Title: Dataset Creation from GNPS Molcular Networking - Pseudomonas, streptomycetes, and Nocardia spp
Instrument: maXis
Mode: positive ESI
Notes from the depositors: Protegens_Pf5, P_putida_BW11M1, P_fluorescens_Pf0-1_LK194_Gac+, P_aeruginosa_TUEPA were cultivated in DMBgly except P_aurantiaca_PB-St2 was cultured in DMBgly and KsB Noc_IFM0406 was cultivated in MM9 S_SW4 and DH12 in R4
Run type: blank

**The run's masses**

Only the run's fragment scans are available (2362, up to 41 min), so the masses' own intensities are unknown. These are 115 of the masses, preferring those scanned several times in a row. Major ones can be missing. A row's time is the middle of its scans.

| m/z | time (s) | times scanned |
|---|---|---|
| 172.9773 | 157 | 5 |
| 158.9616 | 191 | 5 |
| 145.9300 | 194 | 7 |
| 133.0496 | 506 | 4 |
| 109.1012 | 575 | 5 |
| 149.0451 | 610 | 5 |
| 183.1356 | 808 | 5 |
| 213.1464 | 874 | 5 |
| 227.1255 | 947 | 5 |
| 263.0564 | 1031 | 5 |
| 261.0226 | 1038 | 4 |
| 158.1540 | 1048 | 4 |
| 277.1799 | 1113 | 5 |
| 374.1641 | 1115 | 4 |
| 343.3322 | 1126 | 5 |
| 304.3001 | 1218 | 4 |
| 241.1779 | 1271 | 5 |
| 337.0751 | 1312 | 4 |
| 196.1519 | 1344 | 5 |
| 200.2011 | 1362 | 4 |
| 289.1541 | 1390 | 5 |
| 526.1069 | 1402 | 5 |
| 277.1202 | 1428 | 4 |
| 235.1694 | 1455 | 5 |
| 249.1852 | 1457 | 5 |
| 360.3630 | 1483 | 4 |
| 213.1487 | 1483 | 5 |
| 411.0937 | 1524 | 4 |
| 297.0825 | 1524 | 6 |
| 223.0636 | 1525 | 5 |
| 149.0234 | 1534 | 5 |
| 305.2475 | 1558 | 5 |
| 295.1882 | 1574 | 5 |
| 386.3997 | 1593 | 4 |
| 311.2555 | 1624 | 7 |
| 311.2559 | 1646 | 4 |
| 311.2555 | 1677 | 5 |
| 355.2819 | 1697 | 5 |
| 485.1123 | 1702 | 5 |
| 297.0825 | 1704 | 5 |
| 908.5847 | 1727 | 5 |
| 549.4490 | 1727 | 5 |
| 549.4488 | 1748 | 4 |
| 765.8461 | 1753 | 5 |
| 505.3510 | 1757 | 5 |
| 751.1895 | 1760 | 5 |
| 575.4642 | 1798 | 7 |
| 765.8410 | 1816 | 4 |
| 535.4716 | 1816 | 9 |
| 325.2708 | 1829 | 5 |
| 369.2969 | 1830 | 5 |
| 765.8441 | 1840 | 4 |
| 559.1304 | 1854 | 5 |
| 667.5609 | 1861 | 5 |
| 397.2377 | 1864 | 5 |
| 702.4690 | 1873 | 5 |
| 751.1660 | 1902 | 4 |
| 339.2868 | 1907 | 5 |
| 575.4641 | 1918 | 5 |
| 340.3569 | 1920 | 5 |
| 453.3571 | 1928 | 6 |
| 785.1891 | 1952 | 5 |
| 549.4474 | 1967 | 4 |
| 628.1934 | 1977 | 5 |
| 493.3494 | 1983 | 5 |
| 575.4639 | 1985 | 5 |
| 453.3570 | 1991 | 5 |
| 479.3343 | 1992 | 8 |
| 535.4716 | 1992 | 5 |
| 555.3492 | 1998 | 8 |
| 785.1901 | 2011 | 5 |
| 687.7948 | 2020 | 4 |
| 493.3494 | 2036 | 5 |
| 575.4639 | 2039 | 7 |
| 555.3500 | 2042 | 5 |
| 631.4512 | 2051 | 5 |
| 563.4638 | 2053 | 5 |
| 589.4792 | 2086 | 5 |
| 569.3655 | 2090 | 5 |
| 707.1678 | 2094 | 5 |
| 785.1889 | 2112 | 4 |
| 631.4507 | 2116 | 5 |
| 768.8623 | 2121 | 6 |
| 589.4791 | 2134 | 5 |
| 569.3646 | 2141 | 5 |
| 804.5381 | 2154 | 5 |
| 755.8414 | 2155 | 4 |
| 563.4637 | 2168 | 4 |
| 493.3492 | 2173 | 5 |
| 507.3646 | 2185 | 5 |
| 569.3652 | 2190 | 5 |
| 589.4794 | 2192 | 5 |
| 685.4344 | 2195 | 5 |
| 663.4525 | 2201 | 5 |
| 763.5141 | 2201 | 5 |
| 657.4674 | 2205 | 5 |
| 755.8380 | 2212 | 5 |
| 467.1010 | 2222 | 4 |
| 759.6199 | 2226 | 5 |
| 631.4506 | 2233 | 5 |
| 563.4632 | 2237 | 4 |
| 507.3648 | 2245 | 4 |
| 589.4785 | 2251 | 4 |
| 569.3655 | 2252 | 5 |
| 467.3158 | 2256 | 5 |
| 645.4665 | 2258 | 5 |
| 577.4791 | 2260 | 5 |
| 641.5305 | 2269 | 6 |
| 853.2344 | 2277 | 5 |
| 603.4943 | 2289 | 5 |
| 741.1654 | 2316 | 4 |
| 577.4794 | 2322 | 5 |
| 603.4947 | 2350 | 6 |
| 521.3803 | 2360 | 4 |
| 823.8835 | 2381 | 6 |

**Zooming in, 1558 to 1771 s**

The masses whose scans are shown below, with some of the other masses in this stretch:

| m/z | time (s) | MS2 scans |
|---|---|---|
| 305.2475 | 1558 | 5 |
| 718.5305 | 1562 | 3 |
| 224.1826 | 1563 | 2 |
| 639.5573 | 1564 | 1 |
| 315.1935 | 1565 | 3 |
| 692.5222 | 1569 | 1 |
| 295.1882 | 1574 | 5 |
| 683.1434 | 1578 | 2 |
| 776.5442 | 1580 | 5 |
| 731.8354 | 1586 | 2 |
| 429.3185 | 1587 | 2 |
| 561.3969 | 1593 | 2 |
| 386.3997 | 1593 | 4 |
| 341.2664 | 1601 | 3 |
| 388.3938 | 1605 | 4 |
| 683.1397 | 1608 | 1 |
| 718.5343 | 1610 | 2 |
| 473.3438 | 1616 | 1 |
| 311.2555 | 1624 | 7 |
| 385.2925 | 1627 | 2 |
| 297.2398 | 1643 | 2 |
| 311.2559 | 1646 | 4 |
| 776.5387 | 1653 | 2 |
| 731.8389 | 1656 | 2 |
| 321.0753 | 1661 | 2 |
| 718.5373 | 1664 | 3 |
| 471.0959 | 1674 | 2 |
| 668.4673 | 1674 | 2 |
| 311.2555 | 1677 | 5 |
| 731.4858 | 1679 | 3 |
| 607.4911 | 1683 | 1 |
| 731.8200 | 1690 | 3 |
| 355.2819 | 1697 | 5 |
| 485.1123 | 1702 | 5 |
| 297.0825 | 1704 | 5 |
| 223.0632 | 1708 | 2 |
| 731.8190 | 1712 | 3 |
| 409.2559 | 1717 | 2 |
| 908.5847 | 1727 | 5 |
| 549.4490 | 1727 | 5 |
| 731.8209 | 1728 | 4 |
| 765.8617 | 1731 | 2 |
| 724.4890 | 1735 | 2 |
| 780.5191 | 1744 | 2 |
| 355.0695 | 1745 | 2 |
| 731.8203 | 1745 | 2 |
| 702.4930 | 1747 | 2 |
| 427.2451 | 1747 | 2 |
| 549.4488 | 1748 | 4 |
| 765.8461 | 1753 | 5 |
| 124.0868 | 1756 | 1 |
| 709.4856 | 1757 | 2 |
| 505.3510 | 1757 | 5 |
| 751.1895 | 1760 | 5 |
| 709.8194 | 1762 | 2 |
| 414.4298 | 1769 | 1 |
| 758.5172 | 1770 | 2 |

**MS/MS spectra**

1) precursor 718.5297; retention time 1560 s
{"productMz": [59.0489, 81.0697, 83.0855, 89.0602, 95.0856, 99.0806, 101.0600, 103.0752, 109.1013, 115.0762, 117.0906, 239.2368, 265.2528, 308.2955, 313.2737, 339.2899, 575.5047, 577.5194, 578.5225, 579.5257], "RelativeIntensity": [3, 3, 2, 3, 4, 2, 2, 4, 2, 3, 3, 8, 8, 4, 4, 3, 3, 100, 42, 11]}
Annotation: Ion C39H77NO8P+, likely [M+H]+ of C39H76NO8P; structure open. Estimated probability 0.95.

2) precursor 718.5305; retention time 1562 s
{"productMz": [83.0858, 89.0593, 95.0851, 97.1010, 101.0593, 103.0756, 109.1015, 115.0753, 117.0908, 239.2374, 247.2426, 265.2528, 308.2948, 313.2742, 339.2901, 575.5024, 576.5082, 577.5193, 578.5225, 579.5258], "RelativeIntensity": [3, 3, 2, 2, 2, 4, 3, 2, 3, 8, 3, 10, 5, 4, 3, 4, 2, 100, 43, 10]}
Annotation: Ion C39H77NO8P+, likely [M+H]+ of C39H76NO8P; structure open. Estimated probability 0.95. Class: Glycerophospholipids.

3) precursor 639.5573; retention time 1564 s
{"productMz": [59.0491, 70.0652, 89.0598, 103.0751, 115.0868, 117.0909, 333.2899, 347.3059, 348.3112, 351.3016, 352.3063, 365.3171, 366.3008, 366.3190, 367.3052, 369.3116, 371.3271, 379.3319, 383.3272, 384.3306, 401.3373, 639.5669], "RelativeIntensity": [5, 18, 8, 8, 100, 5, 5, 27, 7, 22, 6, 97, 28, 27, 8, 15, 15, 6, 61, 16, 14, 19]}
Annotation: [M+H]+ of C38H74N2O5; a weak lead is CCCCCCCCCCCCCC(=O)OC(CCCCCCCCCC)CCCCCCCC(=O)NC(CCCN)C(=O)O or something close to it. Estimated probability 0.52.

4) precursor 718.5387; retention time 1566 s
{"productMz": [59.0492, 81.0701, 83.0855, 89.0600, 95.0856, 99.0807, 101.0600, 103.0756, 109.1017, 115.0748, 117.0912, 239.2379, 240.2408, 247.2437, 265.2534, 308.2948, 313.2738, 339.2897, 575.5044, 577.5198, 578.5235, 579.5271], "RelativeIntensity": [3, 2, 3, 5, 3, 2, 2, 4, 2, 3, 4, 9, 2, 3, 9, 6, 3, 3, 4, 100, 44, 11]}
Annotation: Ion C39H77NO8P+, likely [M+H]+ of C39H76NO8P; structure open. Estimated probability 0.95.

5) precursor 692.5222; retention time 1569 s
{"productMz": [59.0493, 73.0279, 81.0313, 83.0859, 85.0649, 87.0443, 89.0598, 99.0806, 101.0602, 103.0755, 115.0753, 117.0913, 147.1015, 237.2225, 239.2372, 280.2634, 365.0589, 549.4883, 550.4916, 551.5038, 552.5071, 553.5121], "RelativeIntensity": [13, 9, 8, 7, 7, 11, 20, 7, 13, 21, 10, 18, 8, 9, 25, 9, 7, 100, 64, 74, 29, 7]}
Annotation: Ion C37H75NO8P+, likely [M+H]+ of C37H74NO8P; structure open. Estimated probability 0.75.

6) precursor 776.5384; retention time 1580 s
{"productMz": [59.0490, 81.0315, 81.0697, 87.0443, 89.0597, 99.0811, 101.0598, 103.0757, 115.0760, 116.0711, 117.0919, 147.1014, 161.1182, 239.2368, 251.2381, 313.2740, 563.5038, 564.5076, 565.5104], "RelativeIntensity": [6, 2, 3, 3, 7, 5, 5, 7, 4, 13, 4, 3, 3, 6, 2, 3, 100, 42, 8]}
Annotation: A weak lead: PS 35:1, C41H78NO10P, [M+H]+. Estimated probability 0.56.

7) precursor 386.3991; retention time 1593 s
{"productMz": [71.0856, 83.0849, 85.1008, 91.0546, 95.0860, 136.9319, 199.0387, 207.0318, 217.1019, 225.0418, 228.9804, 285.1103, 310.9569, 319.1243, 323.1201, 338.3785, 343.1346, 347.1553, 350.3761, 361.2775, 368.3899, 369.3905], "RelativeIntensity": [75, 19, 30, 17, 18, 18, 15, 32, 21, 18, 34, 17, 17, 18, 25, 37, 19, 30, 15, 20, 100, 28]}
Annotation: Ion formula probably C24H52NO2+.

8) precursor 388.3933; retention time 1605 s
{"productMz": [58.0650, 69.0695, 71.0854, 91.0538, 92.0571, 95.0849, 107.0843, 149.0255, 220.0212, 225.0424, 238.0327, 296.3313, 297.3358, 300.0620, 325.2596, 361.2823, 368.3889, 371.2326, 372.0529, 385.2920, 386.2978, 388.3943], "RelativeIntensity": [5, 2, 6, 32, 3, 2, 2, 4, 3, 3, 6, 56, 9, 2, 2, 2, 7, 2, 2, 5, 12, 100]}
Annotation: [M]+ of C27H50N; a weak lead is N-Benzyldimethylstearyl ammonium, CCCCCCCCCCCCCCCCCC[N+](C)(C)Cc1ccccc1 or something close to it. Estimated probability 0.59.

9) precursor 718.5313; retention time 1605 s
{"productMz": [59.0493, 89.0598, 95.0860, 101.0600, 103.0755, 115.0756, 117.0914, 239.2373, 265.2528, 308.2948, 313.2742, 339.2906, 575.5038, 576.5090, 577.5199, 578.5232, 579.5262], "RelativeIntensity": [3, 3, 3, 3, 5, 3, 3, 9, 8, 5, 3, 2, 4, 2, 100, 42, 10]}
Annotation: Ion C39H77NO8P+, likely [M+H]+ of C39H76NO8P; structure open. Estimated probability 0.95.

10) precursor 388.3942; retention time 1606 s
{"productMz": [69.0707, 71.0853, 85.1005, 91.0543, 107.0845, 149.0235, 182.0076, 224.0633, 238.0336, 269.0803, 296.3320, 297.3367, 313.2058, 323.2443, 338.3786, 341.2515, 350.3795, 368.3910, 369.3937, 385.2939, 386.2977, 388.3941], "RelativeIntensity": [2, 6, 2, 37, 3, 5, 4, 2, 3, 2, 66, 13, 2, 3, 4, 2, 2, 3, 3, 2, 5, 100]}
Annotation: The ion is C27H50N+. Estimated probability 0.99.

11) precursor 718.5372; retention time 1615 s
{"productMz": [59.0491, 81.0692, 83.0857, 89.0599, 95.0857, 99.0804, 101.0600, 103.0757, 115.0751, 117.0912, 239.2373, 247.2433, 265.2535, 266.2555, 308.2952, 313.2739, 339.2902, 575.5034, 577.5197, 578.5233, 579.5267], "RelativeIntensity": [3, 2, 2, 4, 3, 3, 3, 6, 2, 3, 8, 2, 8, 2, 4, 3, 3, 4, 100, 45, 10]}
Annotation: Ion C39H77NO8P+, likely [M+H]+ of C39H76NO8P; structure open. Estimated probability 0.95. Class: Glycerophospholipids.

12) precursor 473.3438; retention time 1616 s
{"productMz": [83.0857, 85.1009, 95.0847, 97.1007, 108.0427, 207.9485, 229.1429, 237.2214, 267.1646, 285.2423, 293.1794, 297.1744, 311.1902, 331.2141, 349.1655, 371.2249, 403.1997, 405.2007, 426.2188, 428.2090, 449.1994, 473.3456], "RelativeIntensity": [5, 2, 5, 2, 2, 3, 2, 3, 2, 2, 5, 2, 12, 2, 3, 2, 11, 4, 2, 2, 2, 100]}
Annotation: Ion formula probably C24H50NaO7+. Another ion of the same compound would help confirm this.

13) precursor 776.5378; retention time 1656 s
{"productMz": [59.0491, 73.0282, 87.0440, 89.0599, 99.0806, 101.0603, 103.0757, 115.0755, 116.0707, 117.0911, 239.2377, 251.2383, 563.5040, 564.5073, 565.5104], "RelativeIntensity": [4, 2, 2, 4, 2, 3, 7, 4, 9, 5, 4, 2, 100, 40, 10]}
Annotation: A weak lead: PS 35:1, C41H78NO10P, [M+H]+. Estimated probability 0.56.

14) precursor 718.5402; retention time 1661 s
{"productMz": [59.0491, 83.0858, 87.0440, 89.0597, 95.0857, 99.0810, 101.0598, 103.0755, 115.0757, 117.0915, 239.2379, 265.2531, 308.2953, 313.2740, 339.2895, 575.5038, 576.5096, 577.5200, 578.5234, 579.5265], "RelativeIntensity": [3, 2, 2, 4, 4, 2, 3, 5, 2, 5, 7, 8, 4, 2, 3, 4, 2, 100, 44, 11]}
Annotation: Ion C39H77NO8P+, likely [M+H]+ of C39H76NO8P; structure open. Estimated probability 0.94.

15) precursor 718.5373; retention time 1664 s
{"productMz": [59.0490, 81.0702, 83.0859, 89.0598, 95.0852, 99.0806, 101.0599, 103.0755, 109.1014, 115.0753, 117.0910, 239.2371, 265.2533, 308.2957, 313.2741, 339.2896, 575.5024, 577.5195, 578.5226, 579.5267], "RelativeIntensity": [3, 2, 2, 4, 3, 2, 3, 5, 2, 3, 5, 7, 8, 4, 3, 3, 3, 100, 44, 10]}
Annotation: Ion C39H77NO8P+, likely [M+H]+ of C39H76NO8P; structure open. Estimated probability 0.94.

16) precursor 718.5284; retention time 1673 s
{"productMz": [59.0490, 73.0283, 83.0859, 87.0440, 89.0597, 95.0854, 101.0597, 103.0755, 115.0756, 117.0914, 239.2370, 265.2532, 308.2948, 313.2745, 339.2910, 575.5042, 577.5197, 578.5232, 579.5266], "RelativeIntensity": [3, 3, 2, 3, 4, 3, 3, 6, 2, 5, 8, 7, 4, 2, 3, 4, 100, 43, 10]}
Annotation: Ion C39H77NO8P+, likely [M+H]+ of C39H76NO8P; structure open. Estimated probability 0.94. Class: Glycerophospholipids.

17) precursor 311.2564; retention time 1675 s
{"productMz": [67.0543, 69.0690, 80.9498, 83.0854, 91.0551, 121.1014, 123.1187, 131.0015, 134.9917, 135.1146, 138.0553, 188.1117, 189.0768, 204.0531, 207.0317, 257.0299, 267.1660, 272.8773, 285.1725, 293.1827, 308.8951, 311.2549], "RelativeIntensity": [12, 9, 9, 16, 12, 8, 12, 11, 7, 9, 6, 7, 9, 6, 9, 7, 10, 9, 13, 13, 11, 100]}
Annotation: Ion formula probably C19H35O3+.

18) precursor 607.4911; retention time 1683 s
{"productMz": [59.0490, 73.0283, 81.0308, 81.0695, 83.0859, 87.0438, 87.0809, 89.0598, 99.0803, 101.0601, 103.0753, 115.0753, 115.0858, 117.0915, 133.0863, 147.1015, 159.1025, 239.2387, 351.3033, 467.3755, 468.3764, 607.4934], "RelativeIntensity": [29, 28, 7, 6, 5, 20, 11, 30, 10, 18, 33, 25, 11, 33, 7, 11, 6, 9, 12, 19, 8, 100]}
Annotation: Ion formula probably C37H67O6+. This spectrum alone may not be enough to confirm it. Estimated probability 0.55.

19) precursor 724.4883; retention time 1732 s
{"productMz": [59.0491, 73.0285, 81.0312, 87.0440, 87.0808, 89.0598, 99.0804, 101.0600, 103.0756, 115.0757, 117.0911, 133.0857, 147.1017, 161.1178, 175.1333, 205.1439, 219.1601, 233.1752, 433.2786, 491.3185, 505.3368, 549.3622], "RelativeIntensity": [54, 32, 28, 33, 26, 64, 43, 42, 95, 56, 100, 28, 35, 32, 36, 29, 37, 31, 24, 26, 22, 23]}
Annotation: Ion formula probably C40H71NO8P+. This spectrum alone may not be enough to confirm it. Estimated probability 0.63.

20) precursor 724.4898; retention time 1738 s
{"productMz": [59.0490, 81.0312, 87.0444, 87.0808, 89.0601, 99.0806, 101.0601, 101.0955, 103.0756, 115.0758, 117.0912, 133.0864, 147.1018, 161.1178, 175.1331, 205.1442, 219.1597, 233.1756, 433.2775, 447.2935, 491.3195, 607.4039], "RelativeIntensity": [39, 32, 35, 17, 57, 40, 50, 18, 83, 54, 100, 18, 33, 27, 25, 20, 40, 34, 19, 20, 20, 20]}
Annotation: Ion formula probably C40H71NO8P+. This spectrum alone may not be enough to confirm it. Estimated probability 0.65.

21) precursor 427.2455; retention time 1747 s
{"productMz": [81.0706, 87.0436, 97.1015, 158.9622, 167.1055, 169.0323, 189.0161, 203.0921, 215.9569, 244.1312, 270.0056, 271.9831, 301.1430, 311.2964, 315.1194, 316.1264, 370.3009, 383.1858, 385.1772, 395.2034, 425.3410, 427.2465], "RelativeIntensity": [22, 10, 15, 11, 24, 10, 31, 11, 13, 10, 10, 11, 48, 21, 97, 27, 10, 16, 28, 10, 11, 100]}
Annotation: Ion C24H36NaO5+, likely [M+Na]+ of C24H36O5; structure open. A better scan would help confirm this. Estimated probability 0.85.
Candidates for C24H36O5 [M+Na]+, with the chance of each:
2-O-octanoyl 1-O-octyl benzene-1,2-dicarboxylate, CCCCCCCCOC(=O)c1ccccc1C(=O)OC(=O)CCCCCCC: 0.10
something else: 0.90

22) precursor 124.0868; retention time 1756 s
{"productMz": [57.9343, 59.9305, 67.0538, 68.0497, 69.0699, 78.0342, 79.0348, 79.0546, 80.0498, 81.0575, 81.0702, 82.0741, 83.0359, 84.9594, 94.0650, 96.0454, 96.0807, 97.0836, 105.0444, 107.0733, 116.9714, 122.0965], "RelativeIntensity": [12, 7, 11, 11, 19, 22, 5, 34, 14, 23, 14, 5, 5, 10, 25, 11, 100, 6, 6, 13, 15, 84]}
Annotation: Ion C6H10N3+, likely [M+H]+ of C6H9N3; structure open.

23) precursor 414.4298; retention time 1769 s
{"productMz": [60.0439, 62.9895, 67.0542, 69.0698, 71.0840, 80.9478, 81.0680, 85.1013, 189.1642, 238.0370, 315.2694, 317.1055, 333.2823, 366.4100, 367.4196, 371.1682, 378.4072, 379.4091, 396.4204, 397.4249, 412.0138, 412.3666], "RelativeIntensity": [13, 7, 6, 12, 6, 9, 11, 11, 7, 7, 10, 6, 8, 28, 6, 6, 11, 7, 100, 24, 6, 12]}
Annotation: Ion formula probably C26H56NO2+. Estimated probability 0.87.

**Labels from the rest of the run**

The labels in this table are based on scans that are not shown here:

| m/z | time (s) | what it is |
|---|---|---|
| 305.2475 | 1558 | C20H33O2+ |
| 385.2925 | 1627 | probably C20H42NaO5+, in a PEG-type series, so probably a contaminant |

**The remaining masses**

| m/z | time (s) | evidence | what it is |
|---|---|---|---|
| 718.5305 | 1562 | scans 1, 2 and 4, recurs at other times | probably C39H76NO8P [M+H]+ (perhaps background, or a peak's tail) |
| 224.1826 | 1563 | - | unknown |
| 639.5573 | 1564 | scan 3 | tentatively CCCCCCCCCCCCCC(=O)OC(CCCCCCCCCC)CCCCCCCC(=O)NC(CCCN)C(=O)O or an isomer, C38H74N2O5 [M+H]+ |
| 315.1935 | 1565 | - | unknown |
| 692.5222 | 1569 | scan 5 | probably C37H74NO8P [M+H]+ |
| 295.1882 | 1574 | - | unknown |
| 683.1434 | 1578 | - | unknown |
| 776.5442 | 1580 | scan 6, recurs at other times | tentatively PS 35:1, C41H78NO10P [M+H]+ (perhaps background, or a peak's tail) |
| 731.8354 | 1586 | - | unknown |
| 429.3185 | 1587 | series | probably a PEG-type polymer or detergent, one of a series 44.026 Da apart in neutral mass |
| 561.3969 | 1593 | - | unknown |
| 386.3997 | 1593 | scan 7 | tentatively C24H52NO2+ |
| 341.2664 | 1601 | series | probably a PEG-type polymer or detergent, one of a series 44.026 Da apart in neutral mass |
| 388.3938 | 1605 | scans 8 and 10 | tentatively N-Benzyldimethylstearyl ammonium or an isomer, C27H50N [M]+, usually a lab contaminant |
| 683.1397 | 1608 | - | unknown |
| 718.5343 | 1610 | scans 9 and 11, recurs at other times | probably C39H76NO8P [M+H]+ (perhaps background, or a peak's tail) |
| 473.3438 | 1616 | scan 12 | tentatively C24H50NaO7+, in a PEG-type series, so probably a contaminant |
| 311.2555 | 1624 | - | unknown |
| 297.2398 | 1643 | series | probably a PEG-type polymer or detergent, one of a series 44.026 Da apart in neutral mass |
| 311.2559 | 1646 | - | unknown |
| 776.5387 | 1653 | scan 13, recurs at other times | tentatively PS 35:1, C41H78NO10P [M+H]+ (perhaps background, or a peak's tail) |
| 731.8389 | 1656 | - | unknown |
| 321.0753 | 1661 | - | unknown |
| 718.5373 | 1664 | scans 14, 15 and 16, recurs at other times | probably C39H76NO8P [M+H]+ (perhaps background, or a peak's tail) |
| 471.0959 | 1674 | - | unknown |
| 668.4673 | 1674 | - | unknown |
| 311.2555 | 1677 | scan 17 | tentatively C19H35O3+ |
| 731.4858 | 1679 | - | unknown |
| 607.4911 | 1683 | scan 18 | tentatively C37H67O6+ |
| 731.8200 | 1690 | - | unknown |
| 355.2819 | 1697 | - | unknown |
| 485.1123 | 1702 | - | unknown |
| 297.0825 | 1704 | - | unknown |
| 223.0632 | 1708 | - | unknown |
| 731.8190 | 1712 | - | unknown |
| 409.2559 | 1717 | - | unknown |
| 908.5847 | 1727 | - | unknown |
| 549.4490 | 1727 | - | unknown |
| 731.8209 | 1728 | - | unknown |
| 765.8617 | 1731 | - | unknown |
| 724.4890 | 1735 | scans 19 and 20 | tentatively C40H71NO8P+ |
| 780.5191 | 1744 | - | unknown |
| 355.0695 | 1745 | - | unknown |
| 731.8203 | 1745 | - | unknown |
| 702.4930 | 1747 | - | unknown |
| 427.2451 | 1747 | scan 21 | probably C24H36O5 [M+Na]+ |
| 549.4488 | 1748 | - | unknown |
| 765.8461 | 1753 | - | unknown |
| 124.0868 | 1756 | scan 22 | probably C6H9N3 [M+H]+ |
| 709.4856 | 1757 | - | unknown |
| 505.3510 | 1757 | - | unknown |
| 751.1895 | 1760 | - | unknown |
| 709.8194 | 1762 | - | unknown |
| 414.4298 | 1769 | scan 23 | tentatively C26H56NO2+ |
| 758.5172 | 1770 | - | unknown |